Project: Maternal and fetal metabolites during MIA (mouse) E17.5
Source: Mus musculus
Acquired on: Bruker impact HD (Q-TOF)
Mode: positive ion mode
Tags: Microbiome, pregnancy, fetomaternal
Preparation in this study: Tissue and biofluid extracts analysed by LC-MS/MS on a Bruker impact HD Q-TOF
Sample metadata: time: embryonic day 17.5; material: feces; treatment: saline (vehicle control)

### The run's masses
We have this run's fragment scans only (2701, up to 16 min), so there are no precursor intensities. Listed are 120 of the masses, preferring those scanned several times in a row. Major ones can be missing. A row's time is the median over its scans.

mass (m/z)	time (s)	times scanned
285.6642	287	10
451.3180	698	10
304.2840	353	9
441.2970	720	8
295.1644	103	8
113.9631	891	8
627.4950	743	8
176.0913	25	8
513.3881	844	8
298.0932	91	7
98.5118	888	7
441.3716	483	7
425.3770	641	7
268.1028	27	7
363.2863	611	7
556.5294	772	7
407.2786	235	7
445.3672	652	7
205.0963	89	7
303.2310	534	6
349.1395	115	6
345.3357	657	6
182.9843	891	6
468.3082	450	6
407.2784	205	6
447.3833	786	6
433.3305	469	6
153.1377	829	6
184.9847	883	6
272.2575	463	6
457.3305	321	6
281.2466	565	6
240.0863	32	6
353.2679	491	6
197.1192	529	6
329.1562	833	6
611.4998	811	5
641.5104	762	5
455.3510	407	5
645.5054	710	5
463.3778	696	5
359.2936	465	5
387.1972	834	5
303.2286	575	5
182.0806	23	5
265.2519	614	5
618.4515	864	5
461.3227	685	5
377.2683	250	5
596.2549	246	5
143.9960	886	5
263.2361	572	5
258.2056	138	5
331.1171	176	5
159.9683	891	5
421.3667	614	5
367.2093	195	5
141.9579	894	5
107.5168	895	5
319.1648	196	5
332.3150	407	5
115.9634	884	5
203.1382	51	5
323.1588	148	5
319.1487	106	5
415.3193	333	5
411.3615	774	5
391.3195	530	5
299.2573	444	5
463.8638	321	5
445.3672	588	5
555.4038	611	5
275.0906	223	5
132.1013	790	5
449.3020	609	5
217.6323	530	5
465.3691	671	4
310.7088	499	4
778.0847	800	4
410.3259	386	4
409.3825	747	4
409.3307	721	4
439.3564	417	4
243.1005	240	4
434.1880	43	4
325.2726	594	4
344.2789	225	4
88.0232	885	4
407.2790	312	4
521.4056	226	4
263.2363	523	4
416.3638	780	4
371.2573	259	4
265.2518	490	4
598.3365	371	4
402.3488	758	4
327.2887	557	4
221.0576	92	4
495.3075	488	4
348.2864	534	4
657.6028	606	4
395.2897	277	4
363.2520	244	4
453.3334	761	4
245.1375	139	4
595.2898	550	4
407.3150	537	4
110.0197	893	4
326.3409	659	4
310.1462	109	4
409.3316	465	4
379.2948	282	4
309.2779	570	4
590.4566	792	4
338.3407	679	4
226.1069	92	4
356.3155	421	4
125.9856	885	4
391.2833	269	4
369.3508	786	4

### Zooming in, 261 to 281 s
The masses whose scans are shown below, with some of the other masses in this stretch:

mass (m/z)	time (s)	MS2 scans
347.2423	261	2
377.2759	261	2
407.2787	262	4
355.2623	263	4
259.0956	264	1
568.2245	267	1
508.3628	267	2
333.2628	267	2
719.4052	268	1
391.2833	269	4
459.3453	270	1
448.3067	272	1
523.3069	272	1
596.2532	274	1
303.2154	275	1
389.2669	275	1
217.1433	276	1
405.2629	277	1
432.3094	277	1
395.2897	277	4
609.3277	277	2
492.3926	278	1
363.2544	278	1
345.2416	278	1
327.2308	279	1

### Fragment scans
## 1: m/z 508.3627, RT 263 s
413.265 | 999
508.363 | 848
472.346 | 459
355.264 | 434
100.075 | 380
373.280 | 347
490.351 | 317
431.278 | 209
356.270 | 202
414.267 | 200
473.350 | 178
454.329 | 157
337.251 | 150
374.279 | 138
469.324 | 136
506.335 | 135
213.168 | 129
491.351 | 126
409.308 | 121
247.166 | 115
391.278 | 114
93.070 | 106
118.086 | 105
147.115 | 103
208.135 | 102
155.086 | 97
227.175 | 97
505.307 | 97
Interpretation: Best ion formula, uncertain: C29H50NO6+.
Annotated peaks:
- 93.070 C7H9+
- 100.075 C5H10NO+
- 118.086 C5H12NO2+
- 147.115 C11H15+
- 155.086 C12H11+
- 374.279 C24H38O3+•
- 409.308 C28H41O2+
- 413.265 C26H37O4+
- 431.278 C26H39O5+
- 454.329 C29H44NO3+ loss of 3 H2O
- 490.351 C29H48NO5+ loss of H2O
- 508.363 C29H50NO6+ precursor

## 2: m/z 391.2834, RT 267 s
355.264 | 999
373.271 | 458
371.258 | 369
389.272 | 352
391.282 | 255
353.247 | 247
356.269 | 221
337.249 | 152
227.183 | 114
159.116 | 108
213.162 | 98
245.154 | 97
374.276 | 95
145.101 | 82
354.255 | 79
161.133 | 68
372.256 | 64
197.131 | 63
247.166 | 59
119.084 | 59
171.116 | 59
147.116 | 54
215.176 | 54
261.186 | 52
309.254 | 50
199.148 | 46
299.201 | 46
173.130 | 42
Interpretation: The ion is C24H39O4+. Likely class: Steroids and steroid derivatives.
Annotated peaks:
- 119.084 C9H11+
- 145.101 C11H13+
- 147.116 C11H15+
- 159.116 C12H15+
- 161.133 C12H17+
- 171.116 C13H15+
- 197.131 C15H17+
- 199.148 C15H19+
- 213.162 C16H21+
- 245.154 C16H21O2+
- 309.254 C23H33+
- 337.249 C24H33O+ loss of 3 H2O
- 355.264 C24H35O2+ loss of 2 H2O
- 373.271 C24H37O3+ loss of H2O
- 391.282 C24H39O4+ precursor

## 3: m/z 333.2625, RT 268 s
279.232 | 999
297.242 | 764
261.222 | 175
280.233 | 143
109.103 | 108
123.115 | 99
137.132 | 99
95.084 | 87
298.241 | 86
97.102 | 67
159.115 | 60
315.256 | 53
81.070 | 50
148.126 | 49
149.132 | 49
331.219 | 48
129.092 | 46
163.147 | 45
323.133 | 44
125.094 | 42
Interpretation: C18H37O5+; most likely C18H36O5 as [M+H]+. No structure assigned. Likely class: Fatty Acyls.
Annotated peaks:
- 81.070 C6H9+
- 95.084 C7H11+
- 129.092 C7H13O2+
- 137.132 C10H17+
- 149.132 C11H17+
- 163.147 C12H19+
- 261.222 C18H29O+
- 279.232 C18H31O2+ loss of 3 H2O
- 297.242 C18H33O3+ loss of 2 H2O

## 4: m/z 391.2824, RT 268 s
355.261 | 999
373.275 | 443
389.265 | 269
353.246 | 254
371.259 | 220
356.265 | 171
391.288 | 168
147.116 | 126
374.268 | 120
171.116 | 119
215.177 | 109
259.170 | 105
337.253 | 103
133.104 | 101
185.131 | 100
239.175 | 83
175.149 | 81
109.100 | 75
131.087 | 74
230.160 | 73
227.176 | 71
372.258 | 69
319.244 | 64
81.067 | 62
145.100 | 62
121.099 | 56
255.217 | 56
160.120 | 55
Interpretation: The ion is C24H39O4+.

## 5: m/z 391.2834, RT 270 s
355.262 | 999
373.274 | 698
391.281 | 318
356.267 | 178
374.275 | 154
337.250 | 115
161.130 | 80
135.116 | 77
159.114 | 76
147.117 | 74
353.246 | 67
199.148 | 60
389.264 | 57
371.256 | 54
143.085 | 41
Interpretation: The ion is C24H39O4+. Likely class: Steroids and steroid derivatives.
Annotated peaks:
- 135.116 C10H15+
- 143.085 C11H11+
- 147.117 C11H15+
- 199.148 C15H19+
- 337.250 C24H33O+ loss of 3 H2O
- 355.262 C24H35O2+ loss of 2 H2O
- 373.274 C24H37O3+ loss of H2O
- 391.281 C24H39O4+ precursor

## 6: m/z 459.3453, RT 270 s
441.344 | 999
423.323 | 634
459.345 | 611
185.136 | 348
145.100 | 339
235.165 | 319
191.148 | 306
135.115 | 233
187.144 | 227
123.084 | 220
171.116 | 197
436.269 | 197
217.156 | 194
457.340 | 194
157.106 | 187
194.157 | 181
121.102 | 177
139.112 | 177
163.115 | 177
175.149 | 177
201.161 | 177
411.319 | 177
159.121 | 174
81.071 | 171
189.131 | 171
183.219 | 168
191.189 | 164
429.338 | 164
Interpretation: Best ion formula, uncertain: C29H47O4+. Some main peaks are unassigned, so the spectrum may be mixed.

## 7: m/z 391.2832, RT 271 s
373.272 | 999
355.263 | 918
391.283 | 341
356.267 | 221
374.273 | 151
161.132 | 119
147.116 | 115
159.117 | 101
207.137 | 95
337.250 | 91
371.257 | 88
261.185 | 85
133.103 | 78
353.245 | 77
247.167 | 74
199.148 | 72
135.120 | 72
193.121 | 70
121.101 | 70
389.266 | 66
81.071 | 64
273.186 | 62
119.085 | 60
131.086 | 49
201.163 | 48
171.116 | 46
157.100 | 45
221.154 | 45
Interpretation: The ion is C24H39O4+. Likely class: Steroids and steroid derivatives.
Annotated peaks:
- 119.085 C9H11+
- 121.101 C9H13+
- 131.086 C10H11+
- 147.116 C11H15+
- 157.100 C12H13+
- 159.117 C12H15+
- 161.132 C12H17+
- 171.116 C13H15+
- 193.121 C12H17O2+
- 199.148 C15H19+
- 201.163 C15H21+
- 207.137 C13H19O2+
- 221.154 C14H21O2+
- 247.167 C16H23O2+
- 261.185 C17H25O2+
- 337.250 C24H33O+ loss of 3 H2O
- 355.263 C24H35O2+ loss of 2 H2O
- 373.272 C24H37O3+ loss of H2O
- 391.283 C24H39O4+ precursor

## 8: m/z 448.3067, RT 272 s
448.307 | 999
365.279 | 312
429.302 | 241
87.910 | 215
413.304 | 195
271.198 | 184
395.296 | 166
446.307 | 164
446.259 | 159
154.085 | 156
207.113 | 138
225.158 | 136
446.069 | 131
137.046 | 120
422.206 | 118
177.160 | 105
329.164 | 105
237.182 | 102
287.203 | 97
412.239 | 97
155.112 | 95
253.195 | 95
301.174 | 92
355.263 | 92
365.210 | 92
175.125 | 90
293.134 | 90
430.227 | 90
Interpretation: Best ion formula, uncertain: C26H42NO5+. Some main peaks are unassigned, so the spectrum may be mixed.

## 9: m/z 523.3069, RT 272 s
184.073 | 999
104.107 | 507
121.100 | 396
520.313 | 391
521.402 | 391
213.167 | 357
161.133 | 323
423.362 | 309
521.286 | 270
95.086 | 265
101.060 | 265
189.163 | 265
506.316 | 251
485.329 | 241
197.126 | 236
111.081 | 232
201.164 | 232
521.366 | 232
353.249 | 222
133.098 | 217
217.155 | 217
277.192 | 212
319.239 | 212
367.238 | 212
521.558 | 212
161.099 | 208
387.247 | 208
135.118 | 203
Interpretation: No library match. Formula: undetermined. By mass alone: 161.133 C12H17+, 121.100 C9H13+, 111.081 C7H11O+, 104.107 C5H14NO+, 101.060 C5H9O2+, 95.086 C7H11+.

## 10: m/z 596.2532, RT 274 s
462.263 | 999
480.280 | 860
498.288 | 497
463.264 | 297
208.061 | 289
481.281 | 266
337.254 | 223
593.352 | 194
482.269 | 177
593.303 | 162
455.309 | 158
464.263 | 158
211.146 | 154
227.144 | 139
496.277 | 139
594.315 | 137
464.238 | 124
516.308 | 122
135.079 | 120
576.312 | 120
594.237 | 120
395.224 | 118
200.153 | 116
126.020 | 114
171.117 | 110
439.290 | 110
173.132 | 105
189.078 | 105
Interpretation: [M+H]+ of C26H45NO10S2; a weak lead is 3-Sulfocholyltaurine, CC(CCC(=O)NCCS(=O)(=O)O)C1CCC2C3C(O)CC4CC(OS(=O)(=O)O)CCC4(C)C3CC(O)C12C or something close to it. Likely class: Steroids and steroid derivatives.
Possible structures for C26H45NO10S2 [M+H]+ (probability):
- 3-Sulfocholyltaurine, CC(CCC(=O)NCCS(=O)(=O)O)C1CCC2C3C(O)CC4CC(OS(=O)(=O)O)CCC4(C)C3CC(O)C12C, p=19%
- CC(CCC(=O)NCCS(=O)(=O)O)C1CCC2C3C(OS(=O)(=O)O)CC4CC(O)CCC4(C)C3CC(O)C12C, p=9%
- none of these, p=72%
Annotated peaks:
- 135.079 C9H11O+
- 171.117 C13H15+
- 173.132 C13H17+
- 189.078 C11H11NO2+•
- 211.146 C16H19+
- 227.144 C13H23OS+
- 337.254 C21H37OS+
- 464.238 C25H36O8+•
- 498.288 C26H44NO6S+ loss of H2O4S

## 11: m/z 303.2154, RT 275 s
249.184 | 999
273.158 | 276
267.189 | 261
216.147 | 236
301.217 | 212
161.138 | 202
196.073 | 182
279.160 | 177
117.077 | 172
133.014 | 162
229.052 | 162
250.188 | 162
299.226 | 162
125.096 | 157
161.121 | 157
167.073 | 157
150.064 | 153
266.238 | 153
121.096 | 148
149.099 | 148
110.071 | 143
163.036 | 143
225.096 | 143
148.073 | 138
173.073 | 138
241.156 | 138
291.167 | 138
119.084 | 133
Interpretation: Best ion formula, uncertain: C16H31O5+. This scan alone may not settle the call. Some main peaks are unassigned, so the spectrum may be mixed.

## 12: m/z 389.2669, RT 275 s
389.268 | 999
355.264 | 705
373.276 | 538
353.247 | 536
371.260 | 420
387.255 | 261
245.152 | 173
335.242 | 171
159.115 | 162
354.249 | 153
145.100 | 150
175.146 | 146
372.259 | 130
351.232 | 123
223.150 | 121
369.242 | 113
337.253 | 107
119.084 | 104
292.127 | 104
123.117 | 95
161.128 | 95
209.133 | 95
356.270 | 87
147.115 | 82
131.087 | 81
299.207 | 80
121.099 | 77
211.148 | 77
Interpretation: Best ion formula, uncertain: C24H37O4+. This scan alone may not settle the call.

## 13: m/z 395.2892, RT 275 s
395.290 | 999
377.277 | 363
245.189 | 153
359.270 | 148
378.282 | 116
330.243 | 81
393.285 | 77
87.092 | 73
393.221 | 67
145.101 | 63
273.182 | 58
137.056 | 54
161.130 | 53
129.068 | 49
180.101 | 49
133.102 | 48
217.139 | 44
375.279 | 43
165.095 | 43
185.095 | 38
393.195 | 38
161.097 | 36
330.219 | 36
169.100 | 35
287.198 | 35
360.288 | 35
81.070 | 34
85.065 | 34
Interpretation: Best ion formula, uncertain: C22H39N2O4+.
Annotated peaks:
- 81.070 C6H9+
- 85.065 C5H9O+
- 87.092 C4H11N2+
- 133.102 C10H13+
- 137.056 C3H9N2O4+
- 145.101 C11H13+
- 169.100 C13H13+
- 180.101 C10H14NO2+
- 185.095 C13H13O+
- 245.189 C17H25O+
- 287.198 C19H27O2+
- 330.243 C21H32NO2+
- 377.277 C22H37N2O3+ loss of H2O
- 395.290 C22H39N2O4+ precursor

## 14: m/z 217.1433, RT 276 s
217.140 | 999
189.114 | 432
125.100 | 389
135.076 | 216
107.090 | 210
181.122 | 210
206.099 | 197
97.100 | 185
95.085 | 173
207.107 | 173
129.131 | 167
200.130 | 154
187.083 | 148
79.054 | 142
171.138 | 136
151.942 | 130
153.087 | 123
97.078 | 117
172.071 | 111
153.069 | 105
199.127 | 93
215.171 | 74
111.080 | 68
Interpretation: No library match. Formula: undetermined. Mass differences fit 2 H2O to 181.122, CH2O2 to 171.138. By mass alone: 171.138 C10H19O2+, 97.100 C7H13+, 95.085 C7H11+.

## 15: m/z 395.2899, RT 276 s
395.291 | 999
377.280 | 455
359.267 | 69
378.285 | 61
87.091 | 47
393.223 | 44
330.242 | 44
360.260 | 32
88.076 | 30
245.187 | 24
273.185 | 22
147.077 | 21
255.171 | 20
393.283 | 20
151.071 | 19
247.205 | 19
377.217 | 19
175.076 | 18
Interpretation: Ion C22H39N2O4+; neutral C22H38N2O4, RDBE 5; structure open.
Annotated peaks:
- 87.091 C4H11N2+
- 88.076 C4H10NO+
- 147.077 C5H11N2O3+
- 151.071 C4H11N2O4+
- 175.076 C11H11O2+
- 247.205 C17H27O+
- 330.242 C21H32NO2+
- 359.267 C22H35N2O2+ loss of 2 H2O
- 377.280 C22H37N2O3+ loss of H2O
- 395.291 C22H39N2O4+ precursor

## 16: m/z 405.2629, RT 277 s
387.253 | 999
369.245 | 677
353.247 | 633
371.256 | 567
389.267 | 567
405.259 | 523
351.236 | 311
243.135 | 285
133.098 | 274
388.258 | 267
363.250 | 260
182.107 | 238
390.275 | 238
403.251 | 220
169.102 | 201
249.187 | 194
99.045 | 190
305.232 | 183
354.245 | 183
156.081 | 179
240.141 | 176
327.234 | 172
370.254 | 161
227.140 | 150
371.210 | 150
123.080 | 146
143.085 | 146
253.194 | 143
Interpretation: The ion is C24H37O5+.

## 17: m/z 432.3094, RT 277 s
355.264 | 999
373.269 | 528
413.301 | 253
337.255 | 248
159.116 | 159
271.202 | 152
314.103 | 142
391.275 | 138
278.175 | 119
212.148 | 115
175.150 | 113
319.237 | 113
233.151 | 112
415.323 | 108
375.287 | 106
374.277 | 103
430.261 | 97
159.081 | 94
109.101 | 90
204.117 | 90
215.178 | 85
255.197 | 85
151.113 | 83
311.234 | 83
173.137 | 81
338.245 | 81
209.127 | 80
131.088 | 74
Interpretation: The ion is C26H42NO4+.

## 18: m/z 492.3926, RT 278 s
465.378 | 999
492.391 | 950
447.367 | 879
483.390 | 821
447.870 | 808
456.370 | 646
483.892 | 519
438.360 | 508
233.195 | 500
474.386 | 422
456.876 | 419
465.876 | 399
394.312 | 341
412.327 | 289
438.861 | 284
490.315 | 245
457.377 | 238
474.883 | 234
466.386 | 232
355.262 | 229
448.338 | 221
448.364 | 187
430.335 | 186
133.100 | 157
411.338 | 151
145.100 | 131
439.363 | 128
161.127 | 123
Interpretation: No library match. Formula: undetermined. Mass differences fit 2 H2O to 456.370, 3 H2O to 438.360. By mass alone: 145.100 C11H13+, 133.100 C10H13+.

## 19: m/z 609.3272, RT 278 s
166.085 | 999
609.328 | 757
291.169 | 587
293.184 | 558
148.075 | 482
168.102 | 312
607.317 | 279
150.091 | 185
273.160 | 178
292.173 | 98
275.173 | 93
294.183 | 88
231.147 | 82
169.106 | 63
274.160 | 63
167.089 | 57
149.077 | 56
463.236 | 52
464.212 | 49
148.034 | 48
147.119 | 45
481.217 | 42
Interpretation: C33H45N4O7+; most likely C33H44N4O7 as [M+H]+. No structure assigned. Likely class: Tetrapyrroles and derivatives.
Possible structures for C33H44N4O7 [M+H]+ (probability):
- CCC1=C(C)C(Cc2[nH]c(Cc3[nH]c(CC4NC(=O)C(C)=C4CCO)c(C)c3CCC(=O)O)c(CCC(=O)O)c2C)NC1=O, p=10%
- none of these, p=90%
Annotated peaks:
- 148.034 C3H6N3O4+
- 148.075 C9H10NO+
- 150.091 C9H12NO+
- 166.085 C9H12NO2+
- 168.102 C9H14NO2+
- 231.147 C14H19N2O+
- 273.160 C16H21N2O2+
- 274.160 C20H20N+
- 275.173 C16H23N2O2+
- 291.169 C16H23N2O3+
- 293.184 C16H25N2O3+
- 294.183 C20H24NO+
- 463.236 C31H31N2O2+
- 481.217 C28H33O7+
- 609.328 C33H45N4O7+ precursor

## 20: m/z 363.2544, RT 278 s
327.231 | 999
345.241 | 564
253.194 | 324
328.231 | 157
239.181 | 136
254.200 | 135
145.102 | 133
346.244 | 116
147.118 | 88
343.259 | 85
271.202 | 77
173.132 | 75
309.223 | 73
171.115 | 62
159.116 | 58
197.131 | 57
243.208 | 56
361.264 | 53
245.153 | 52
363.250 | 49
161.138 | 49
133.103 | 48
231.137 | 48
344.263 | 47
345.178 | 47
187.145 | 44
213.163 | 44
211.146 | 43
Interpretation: The ion is C22H35O4+. Likely class: Steroids and steroid derivatives.
Annotated peaks:
- 159.116 C12H15+
- 171.115 C13H15+
- 173.132 C13H17+
- 197.131 C15H17+
- 213.163 C16H21+
- 231.137 C15H19O2+
- 243.208 C18H27+
- 245.153 C16H21O2+
- 253.194 C19H25+
- 327.231 C22H31O2+ loss of 2 H2O
- 345.241 C22H33O3+ loss of H2O
- 363.250 C22H35O4+ precursor

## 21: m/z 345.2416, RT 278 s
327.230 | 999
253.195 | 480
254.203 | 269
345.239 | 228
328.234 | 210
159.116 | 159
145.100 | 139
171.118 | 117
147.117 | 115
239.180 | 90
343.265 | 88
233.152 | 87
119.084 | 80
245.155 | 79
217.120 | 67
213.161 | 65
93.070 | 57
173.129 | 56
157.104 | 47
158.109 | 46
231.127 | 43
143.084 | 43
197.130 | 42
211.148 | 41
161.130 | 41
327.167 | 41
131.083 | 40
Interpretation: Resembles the [M+H-2H2O]+ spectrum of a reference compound (CC(CCCC(=O)O)C1CCC2C3C(O)CC4CC(O)CCC4(C)C3CC(O)C12C, m/z 387.2894); the precursor differs by -C3H6. Ion formula C22H33O3+. The link is tentative.
Annotated peaks:
- 93.070 C7H9+
- 143.084 C11H11+
- 145.100 C11H13+
- 147.117 C11H15+
- 159.116 C12H15+
- 197.130 C15H17+
- 211.148 C16H19+
- 217.120 C14H17O2+
- 233.152 C15H21O2+
- 253.195 C19H25+ loss of C3H8O3
- 254.203 C19H26+•
- 327.230 C22H31O2+ loss of H2O
- 345.239 C22H33O3+ precursor

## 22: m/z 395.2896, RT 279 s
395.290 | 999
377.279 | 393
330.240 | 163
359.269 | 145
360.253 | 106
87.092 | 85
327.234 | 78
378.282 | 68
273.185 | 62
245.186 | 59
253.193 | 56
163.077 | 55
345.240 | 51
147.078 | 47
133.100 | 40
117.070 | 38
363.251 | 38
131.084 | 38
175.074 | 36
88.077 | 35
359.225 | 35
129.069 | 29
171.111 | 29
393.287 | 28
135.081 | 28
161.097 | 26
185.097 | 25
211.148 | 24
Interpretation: Level 4: C22H38N2O4 | [M+H]+.
Annotated peaks:
- 87.092 C4H11N2+
- 117.070 C9H9+
- 129.069 C10H9+
- 131.084 C10H11+
- 133.100 C10H13+
- 135.081 C9H11O+
- 171.111 C8H15N2O2+
- 175.074 C11H11O2+
- 211.148 C16H19+
- 245.186 C12H25N2O3+
- 253.193 C19H25+
- 330.240 C21H32NO2+
- 359.269 C22H35N2O2+ loss of 2 H2O
- 360.253 C22H34NO3+ loss of H2O + NH3
- 377.279 C22H37N2O3+ loss of H2O

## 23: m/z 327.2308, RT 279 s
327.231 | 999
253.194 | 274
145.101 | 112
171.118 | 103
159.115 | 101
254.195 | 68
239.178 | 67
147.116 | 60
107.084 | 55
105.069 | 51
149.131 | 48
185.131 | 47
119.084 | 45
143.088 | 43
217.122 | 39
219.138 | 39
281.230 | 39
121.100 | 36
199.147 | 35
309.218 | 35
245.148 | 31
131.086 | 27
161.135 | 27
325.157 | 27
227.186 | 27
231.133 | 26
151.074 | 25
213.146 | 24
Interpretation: Best ion formula, uncertain: C22H31O2+.
Annotated peaks:
- 105.069 C8H9+
- 107.084 C8H11+
- 121.100 C9H13+
- 131.086 C10H11+
- 145.101 C11H13+
- 147.116 C11H15+
- 149.131 C11H17+
- 151.074 C9H11O2+
- 159.115 C12H15+
- 185.131 C14H17+
- 199.147 C15H19+
- 217.122 C14H17O2+
- 219.138 C14H19O2+
- 239.178 C18H23+ loss of C4H8O2
- 253.194 C19H25+ loss of C3H6O2
- 309.218 C22H29O+ loss of H2O
- 327.231 C22H31O2+ precursor

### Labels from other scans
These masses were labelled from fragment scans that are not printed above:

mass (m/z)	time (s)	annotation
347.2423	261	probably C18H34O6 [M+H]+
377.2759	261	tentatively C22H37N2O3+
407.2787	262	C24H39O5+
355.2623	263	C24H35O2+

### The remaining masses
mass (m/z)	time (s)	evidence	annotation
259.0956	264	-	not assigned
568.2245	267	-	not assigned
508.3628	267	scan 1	tentatively C29H50NO6+
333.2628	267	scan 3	probably C18H36O5 [M+H]+
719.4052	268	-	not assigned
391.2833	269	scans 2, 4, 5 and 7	C24H39O4+
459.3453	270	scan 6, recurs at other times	tentatively C29H47O4+ (the spectrum may be mixed) (perhaps background, or a peak's tail)
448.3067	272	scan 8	tentatively C26H42NO5+ (the spectrum may be mixed)
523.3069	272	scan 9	not assigned
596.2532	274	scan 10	tentatively 3-Sulfocholyltaurine or an isomer, C26H45NO10S2 [M+H]+
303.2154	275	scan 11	tentatively C16H31O5+ (the spectrum may be mixed)
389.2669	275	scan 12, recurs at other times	tentatively C24H37O4+ (perhaps background, or a peak's tail)
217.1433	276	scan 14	not assigned
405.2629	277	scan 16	probably C24H37O5+
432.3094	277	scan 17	probably C26H42NO4+
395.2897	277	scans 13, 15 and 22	probably C22H38N2O4 [M+H]+
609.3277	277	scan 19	probably C33H44N4O7 [M+H]+
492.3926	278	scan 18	not assigned
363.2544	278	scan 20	C22H35O4+
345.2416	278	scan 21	C22H33O3+
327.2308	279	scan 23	tentatively C22H31O2+